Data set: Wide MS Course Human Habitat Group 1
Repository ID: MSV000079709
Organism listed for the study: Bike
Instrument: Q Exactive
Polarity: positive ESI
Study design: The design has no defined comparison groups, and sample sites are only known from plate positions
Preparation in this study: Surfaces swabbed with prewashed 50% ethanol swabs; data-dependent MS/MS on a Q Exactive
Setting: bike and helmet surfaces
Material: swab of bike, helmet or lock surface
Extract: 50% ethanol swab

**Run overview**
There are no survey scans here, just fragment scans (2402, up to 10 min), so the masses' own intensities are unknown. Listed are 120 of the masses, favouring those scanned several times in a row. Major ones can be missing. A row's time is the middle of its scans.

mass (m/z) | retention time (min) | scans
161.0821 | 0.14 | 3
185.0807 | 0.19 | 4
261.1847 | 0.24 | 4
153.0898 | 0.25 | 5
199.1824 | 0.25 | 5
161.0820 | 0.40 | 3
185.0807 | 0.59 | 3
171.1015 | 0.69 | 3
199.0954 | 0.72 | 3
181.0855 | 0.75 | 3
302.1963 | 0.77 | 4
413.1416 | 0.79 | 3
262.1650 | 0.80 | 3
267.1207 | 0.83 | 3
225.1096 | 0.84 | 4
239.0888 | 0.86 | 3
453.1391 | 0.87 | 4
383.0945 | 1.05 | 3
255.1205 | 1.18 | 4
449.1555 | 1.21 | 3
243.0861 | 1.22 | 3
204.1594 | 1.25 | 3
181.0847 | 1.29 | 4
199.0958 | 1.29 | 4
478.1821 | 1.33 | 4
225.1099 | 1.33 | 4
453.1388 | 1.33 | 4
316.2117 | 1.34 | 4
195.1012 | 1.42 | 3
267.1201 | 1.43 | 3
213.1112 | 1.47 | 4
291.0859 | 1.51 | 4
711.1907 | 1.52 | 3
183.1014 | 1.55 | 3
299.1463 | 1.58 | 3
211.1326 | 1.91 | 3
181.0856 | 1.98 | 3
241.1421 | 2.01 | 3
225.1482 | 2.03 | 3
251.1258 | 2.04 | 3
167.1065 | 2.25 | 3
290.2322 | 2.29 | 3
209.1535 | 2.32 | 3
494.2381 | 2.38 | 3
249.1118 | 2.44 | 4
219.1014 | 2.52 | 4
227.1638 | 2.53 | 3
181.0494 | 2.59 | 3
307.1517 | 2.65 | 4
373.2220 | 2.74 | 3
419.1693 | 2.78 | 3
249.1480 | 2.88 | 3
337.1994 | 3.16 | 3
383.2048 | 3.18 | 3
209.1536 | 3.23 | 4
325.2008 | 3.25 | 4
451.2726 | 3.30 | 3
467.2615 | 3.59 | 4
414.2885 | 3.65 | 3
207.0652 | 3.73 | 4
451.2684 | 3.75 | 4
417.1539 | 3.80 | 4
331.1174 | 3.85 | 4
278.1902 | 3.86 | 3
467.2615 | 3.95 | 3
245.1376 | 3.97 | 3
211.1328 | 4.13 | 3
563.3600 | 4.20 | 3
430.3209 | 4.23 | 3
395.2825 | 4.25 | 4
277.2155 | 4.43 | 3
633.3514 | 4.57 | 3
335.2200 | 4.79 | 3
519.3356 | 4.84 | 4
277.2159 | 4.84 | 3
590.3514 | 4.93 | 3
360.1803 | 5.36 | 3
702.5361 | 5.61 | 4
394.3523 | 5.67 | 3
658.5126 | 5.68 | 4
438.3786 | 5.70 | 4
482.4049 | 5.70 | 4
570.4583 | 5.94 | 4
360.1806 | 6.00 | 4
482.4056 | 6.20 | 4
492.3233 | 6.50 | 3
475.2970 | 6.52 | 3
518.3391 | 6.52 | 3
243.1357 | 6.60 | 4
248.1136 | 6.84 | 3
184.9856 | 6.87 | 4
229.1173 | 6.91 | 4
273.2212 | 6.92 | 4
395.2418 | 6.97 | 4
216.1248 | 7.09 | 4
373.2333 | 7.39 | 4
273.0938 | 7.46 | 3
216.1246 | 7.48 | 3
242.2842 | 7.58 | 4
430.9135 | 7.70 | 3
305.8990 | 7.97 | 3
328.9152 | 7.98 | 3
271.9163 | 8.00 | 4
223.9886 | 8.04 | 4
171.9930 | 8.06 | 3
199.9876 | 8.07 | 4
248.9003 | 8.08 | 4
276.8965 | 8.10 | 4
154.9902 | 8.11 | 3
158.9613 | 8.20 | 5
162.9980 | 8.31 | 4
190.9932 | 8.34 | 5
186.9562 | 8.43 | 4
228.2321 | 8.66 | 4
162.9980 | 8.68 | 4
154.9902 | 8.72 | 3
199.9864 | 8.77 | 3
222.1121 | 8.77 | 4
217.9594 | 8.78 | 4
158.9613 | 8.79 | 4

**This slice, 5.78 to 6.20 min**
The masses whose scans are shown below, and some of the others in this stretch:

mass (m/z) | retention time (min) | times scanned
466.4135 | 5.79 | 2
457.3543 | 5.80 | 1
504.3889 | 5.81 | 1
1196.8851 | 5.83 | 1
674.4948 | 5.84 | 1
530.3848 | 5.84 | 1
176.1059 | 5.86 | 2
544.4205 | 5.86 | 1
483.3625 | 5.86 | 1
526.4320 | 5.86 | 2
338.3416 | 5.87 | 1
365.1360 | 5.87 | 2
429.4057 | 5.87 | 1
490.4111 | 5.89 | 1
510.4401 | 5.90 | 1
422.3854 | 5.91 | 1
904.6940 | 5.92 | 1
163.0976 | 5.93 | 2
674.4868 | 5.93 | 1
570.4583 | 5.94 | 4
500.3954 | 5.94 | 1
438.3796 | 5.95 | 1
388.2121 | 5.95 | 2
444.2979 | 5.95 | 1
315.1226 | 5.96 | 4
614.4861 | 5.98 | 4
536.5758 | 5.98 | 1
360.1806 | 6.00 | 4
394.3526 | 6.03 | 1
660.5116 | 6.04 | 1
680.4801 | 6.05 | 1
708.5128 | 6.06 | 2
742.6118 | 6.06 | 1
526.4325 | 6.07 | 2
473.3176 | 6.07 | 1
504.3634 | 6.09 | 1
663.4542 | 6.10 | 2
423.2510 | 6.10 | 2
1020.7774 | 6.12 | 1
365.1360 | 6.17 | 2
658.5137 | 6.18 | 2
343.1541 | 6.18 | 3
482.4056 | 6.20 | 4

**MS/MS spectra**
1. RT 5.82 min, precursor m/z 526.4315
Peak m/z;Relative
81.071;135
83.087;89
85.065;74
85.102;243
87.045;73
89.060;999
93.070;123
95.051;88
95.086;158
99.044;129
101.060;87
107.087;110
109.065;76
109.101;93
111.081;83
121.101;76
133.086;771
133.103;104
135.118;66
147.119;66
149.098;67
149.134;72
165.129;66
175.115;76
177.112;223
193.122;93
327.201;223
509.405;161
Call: Ion C27H60NO8+, likely [M+NH4]+ of C27H56O8; structure open. (p = 0.88) Likely class: Organooxygen compounds. A better scan would help confirm this.

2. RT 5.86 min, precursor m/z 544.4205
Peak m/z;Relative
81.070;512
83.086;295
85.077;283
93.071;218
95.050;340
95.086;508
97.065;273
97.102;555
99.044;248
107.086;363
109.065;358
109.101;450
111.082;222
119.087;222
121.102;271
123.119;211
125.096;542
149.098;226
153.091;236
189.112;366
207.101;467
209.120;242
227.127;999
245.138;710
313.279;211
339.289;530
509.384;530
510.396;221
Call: Ion formula C30H58NO7+; adduct and structure open. (p = 0.99) Likely class: Glycerolipids.

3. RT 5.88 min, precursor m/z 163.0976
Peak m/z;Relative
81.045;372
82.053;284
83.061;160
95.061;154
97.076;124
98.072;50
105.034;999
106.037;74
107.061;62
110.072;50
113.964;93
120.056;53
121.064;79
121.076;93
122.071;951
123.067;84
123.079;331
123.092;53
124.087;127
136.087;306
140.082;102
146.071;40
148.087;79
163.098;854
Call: Ion formula C8H11N4+; adduct and structure open. (p = 1.00)

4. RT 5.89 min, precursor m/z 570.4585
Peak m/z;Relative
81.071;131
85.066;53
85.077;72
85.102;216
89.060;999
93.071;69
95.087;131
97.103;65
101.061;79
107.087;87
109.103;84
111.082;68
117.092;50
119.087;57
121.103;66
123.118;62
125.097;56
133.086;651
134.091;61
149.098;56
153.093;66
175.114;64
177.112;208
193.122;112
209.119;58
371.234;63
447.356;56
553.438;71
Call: Ion C29H64NO9+, likely [M+NH4]+ of C29H60O9; structure open. A better scan would help confirm this. (p = 0.78).
Possible structures for C29H60O9 [M+NH4]+ (probability):
- CCCCCCCCCCCCCOCCOCCOCCOCCOCCOCCOCCOCCO 0.14
- other 0.86

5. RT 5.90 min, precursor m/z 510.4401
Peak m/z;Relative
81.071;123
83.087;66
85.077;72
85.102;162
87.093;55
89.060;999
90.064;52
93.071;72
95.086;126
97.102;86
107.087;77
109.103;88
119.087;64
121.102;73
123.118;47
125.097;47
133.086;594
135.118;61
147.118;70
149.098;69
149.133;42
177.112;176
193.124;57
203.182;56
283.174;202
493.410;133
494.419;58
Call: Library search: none. Formula: undetermined. Fragments with one fitting formula: 95.086 C7H11+, 89.060 C4H9O2+, 85.102 C6H13+. Often a marker: 89.060 (polyethylene glycol unit); isomers are possible.

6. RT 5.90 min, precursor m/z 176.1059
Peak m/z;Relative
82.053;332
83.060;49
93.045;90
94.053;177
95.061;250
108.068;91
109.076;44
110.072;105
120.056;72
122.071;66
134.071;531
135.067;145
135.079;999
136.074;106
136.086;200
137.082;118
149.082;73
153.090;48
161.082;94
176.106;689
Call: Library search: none. Formula: undetermined. Fragments with one fitting formula: 161.082 C8H9N4+, 149.082 C7H9N4+, 137.082 C6H9N4+, 134.071 C7H8N3+, 110.072 C5H8N3+.

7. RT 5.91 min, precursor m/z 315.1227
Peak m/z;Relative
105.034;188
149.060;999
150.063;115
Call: Likely Diethylene glycol dibenzoate, O=C(OCCOCCOC(=O)c1ccccc1)c1ccccc1 or a close isomer (C18H18O5, [M+H]+). (p = 0.89).
Possible structures for C18H18O5 [M+H]+ (probability):
- Diethylene glycol dibenzoate, O=C(OCCOCCOC(=O)c1ccccc1)c1ccccc1 0.42
- other 0.58

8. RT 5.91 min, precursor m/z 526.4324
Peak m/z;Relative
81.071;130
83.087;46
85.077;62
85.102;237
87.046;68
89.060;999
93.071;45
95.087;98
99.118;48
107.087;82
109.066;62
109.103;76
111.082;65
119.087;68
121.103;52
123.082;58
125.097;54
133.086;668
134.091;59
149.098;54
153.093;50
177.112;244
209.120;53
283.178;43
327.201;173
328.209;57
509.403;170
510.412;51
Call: Ion C27H60NO8+, likely [M+NH4]+ of C27H56O8; structure open. (p = 0.89). Likely class: Organooxygen compounds.
Possible structures for C27H56O8 [M+NH4]+ (probability):
- CCCCCCCCCCCCCOCCOCCOCCOCCOCCOCCOCCO 0.19
- CCCCCCCCCCCC(C)OCCOCCOCCOCCOCCOCCOCCO (in silico) 0.10
- other 0.71

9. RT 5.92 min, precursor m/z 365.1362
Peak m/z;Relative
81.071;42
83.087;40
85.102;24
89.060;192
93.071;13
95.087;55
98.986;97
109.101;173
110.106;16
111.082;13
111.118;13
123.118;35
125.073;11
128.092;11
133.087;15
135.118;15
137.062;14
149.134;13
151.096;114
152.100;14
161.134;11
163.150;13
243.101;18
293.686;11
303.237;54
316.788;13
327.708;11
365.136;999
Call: Best ion formula, uncertain: C20H22NaO5+. (p = 0.51)

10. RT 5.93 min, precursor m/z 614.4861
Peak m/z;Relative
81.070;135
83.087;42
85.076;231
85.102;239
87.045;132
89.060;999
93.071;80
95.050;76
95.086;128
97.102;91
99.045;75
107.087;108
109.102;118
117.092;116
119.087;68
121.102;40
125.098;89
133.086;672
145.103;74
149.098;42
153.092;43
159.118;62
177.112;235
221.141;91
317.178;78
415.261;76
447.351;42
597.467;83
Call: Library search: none. Formula: undetermined. Fragments with one fitting formula: 89.060 C4H9O2+, 85.102 C6H13+, 85.076 C4H9N2+, 81.070 C6H9+. Often a marker: 89.060 (polyethylene glycol unit); isomers are possible.

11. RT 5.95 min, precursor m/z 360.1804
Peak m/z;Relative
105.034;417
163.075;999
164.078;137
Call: Tentatively Di(propylene glycol) dibenzoate, CC(COCC(C)OC(=O)c1ccccc1)OC(=O)c1ccccc1 (C20H22O5, [M+NH4]+). (p = 0.63). Likely class: Benzene and substituted derivatives.
Possible structures for C20H22O5 [M+NH4]+ (probability):
- Di(propylene glycol) dibenzoate, CC(COCC(C)OC(=O)c1ccccc1)OC(=O)c1ccccc1 0.63
- 2-(2-benzoyloxypropoxy)propyl benzoate, CC(COC(=O)c1ccccc1)OCC(C)OC(=O)c1ccccc1 0.14
- 2-(1-benzoyloxypropan-2-yloxy)propyl benzoate, CC(COC(=O)c1ccccc1)OC(C)COC(=O)c1ccccc1 0.06
- 3-(3-benzoyloxypropoxy)propyl benzoate, O=C(OCCCOCCCOC(=O)c1ccccc1)c1ccccc1 0.04
- other 0.13

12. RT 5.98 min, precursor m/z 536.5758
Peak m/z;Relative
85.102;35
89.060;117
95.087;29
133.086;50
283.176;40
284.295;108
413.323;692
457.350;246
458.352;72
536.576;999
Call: Best ion formula, uncertain: C36H74NO+.

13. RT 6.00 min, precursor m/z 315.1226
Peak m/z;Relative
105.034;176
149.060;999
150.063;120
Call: Likely Diethylene glycol dibenzoate, O=C(OCCOCCOC(=O)c1ccccc1)c1ccccc1 or a close isomer (C18H18O5, [M+H]+). (p = 0.89).
Possible structures for C18H18O5 [M+H]+ (probability):
- Diethylene glycol dibenzoate, O=C(OCCOCCOC(=O)c1ccccc1)c1ccccc1 0.42
- other 0.58

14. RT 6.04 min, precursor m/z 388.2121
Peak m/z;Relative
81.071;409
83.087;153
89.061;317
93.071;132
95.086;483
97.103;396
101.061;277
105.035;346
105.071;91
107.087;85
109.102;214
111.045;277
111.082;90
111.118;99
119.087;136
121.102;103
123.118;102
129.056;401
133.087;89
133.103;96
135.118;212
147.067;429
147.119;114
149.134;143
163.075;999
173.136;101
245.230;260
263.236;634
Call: Best ion formula, uncertain: C22H30NO5+. A better scan would help confirm this.

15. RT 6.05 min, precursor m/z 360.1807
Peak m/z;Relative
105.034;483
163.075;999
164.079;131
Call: Ion C20H26NO5+, likely [M+NH4]+ of C20H22O5; structure open. (p = 0.87). Likely class: Benzene and substituted derivatives. A better scan would help confirm this.
Possible structures for C20H22O5 [M+NH4]+ (probability):
- Di(propylene glycol) dibenzoate, CC(COCC(C)OC(=O)c1ccccc1)OC(=O)c1ccccc1 0.27
- 2-(2-benzoyloxypropoxy)propyl benzoate, CC(COC(=O)c1ccccc1)OCC(C)OC(=O)c1ccccc1 0.11
- 3-(3-benzoyloxypropoxy)propyl benzoate, O=C(OCCCOCCCOC(=O)c1ccccc1)c1ccccc1 0.07
- 2-(1-benzoyloxypropan-2-yloxy)propyl benzoate, CC(COC(=O)c1ccccc1)OC(C)COC(=O)c1ccccc1 0.06
- other 0.49

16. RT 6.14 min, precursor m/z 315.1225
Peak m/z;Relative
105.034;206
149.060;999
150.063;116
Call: Likely Diethylene glycol dibenzoate, O=C(OCCOCCOC(=O)c1ccccc1)c1ccccc1 or a close isomer (C18H18O5, [M+H]+). (p = 0.89).
Possible structures for C18H18O5 [M+H]+ (probability):
- Diethylene glycol dibenzoate, O=C(OCCOCCOC(=O)c1ccccc1)c1ccccc1 0.42
- other 0.58

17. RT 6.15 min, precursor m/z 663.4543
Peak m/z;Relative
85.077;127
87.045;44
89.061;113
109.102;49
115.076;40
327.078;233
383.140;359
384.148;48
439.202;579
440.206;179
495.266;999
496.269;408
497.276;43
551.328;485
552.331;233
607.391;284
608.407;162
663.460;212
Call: [M+H]+ of C42H63O4P, probably Tris(2,4-di-tert-butylphenyl)phosphate, CC(C)(C)c1ccc(OP(=O)(Oc2ccc(C(C)(C)C)cc2C(C)(C)C)Oc2ccc(C(C)(C)C)cc2C(C)(C)C)c(C(C)(C)C)c1. (p = 0.81).
Possible structures for C42H63O4P [M+H]+ (probability):
- Tris(2,4-di-tert-butylphenyl)phosphate, CC(C)(C)c1ccc(OP(=O)(Oc2ccc(C(C)(C)C)cc2C(C)(C)C)Oc2ccc(C(C)(C)C)cc2C(C)(C)C)c(C(C)(C)C)c1 0.81
- other 0.19

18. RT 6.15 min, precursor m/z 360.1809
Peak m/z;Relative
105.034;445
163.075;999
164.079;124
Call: Tentatively Di(propylene glycol) dibenzoate, CC(COCC(C)OC(=O)c1ccccc1)OC(=O)c1ccccc1 (C20H22O5, [M+NH4]+). (p = 0.63). Likely class: Benzene and substituted derivatives.
Possible structures for C20H22O5 [M+NH4]+ (probability):
- Di(propylene glycol) dibenzoate, CC(COCC(C)OC(=O)c1ccccc1)OC(=O)c1ccccc1 0.63
- 2-(2-benzoyloxypropoxy)propyl benzoate, CC(COC(=O)c1ccccc1)OCC(C)OC(=O)c1ccccc1 0.14
- 2-(1-benzoyloxypropan-2-yloxy)propyl benzoate, CC(COC(=O)c1ccccc1)OC(C)COC(=O)c1ccccc1 0.06
- 3-(3-benzoyloxypropoxy)propyl benzoate, O=C(OCCCOCCCOC(=O)c1ccccc1)c1ccccc1 0.04
- other 0.13

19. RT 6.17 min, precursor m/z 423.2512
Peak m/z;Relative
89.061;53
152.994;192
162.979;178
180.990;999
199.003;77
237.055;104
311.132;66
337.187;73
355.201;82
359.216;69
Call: Best ion formula, uncertain: C20H40O7P+. (p = 0.62).
Possible structures for C20H39O7P [M+H]+ (probability):
- dibutyl 2-dibutoxyphosphorylbutanedioate, CCCCOC(=O)CC(C(=O)OCCCC)P(=O)(OCCCC)OCCCC 0.36
- other 0.64

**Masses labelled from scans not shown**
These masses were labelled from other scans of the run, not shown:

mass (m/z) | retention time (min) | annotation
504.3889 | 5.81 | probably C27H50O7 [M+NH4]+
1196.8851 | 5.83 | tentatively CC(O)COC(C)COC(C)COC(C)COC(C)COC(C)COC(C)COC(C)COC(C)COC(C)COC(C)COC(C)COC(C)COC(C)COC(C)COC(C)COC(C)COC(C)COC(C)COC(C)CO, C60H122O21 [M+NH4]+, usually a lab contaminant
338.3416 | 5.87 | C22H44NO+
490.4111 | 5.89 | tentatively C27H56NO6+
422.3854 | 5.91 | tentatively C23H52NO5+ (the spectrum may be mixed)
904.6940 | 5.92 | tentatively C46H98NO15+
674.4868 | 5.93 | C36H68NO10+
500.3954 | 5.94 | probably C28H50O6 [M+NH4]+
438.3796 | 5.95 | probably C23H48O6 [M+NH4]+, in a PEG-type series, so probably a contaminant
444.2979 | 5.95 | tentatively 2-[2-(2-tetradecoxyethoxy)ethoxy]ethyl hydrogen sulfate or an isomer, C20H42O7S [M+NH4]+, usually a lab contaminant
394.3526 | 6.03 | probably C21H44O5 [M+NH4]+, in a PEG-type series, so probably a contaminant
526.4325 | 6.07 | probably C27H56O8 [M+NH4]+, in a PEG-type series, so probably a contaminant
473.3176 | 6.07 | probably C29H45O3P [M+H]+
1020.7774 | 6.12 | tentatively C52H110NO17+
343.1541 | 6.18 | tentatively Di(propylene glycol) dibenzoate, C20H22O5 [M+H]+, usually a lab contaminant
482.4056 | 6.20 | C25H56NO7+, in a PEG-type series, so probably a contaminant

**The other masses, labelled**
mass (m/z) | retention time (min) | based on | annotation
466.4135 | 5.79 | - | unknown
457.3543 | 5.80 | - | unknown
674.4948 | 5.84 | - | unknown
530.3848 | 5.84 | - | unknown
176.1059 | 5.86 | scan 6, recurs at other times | unknown (perhaps background, or a peak's tail)
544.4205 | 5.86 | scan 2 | C30H58NO7+
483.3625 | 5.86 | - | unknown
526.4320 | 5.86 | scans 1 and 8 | probably C27H56O8 [M+NH4]+, in a PEG-type series, so probably a contaminant
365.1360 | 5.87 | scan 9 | tentatively C20H22NaO5+
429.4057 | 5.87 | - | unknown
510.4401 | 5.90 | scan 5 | unknown
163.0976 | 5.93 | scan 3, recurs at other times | C8H11N4+ (perhaps background, or a peak's tail)
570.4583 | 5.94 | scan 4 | probably C29H60O9 [M+NH4]+, in a PEG-type series, so probably a contaminant
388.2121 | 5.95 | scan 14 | tentatively C22H30NO5+
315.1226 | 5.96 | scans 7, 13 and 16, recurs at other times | likely Diethylene glycol dibenzoate or an isomer, C18H18O5 [M+H]+, usually a lab contaminant (perhaps background, or a peak's tail)
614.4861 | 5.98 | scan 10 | unknown
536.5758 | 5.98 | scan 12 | tentatively C36H74NO+
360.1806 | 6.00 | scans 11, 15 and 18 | tentatively Di(propylene glycol) dibenzoate, C20H22O5 [M+NH4]+, usually a lab contaminant
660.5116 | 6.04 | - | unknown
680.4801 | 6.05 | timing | probably [M+NH4]+ of the molecule that gives 663.4542 (likely Tris(2,4-di-tert-butylphenyl)phosphate), usually a lab contaminant
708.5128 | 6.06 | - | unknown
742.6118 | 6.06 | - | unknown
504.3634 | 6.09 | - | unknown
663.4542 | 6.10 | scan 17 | likely Tris(2,4-di-tert-butylphenyl)phosphate, C42H63O4P [M+H]+, usually a lab contaminant
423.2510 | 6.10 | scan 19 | tentatively C20H40O7P+
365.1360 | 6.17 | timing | probably [M+Na]+ of the molecule that gives 343.1541 (tentatively Di(propylene glycol) dibenzoate), usually a lab contaminant
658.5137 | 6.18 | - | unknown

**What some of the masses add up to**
- At 6.10 min, 2 masses probably come from one molecule, likely Tris(2,4-di-tert-butylphenyl)phosphate (C42H63O4P), usually a lab contaminant: 663.4542 [M+H]+ and 680.4801 [M+NH4]+.
- At 6.18 min, 2 masses probably come from one molecule, tentatively Di(propylene glycol) dibenzoate (C20H22O5), usually a lab contaminant: 343.1541 [M+H]+ and 365.1360 [M+Na]+.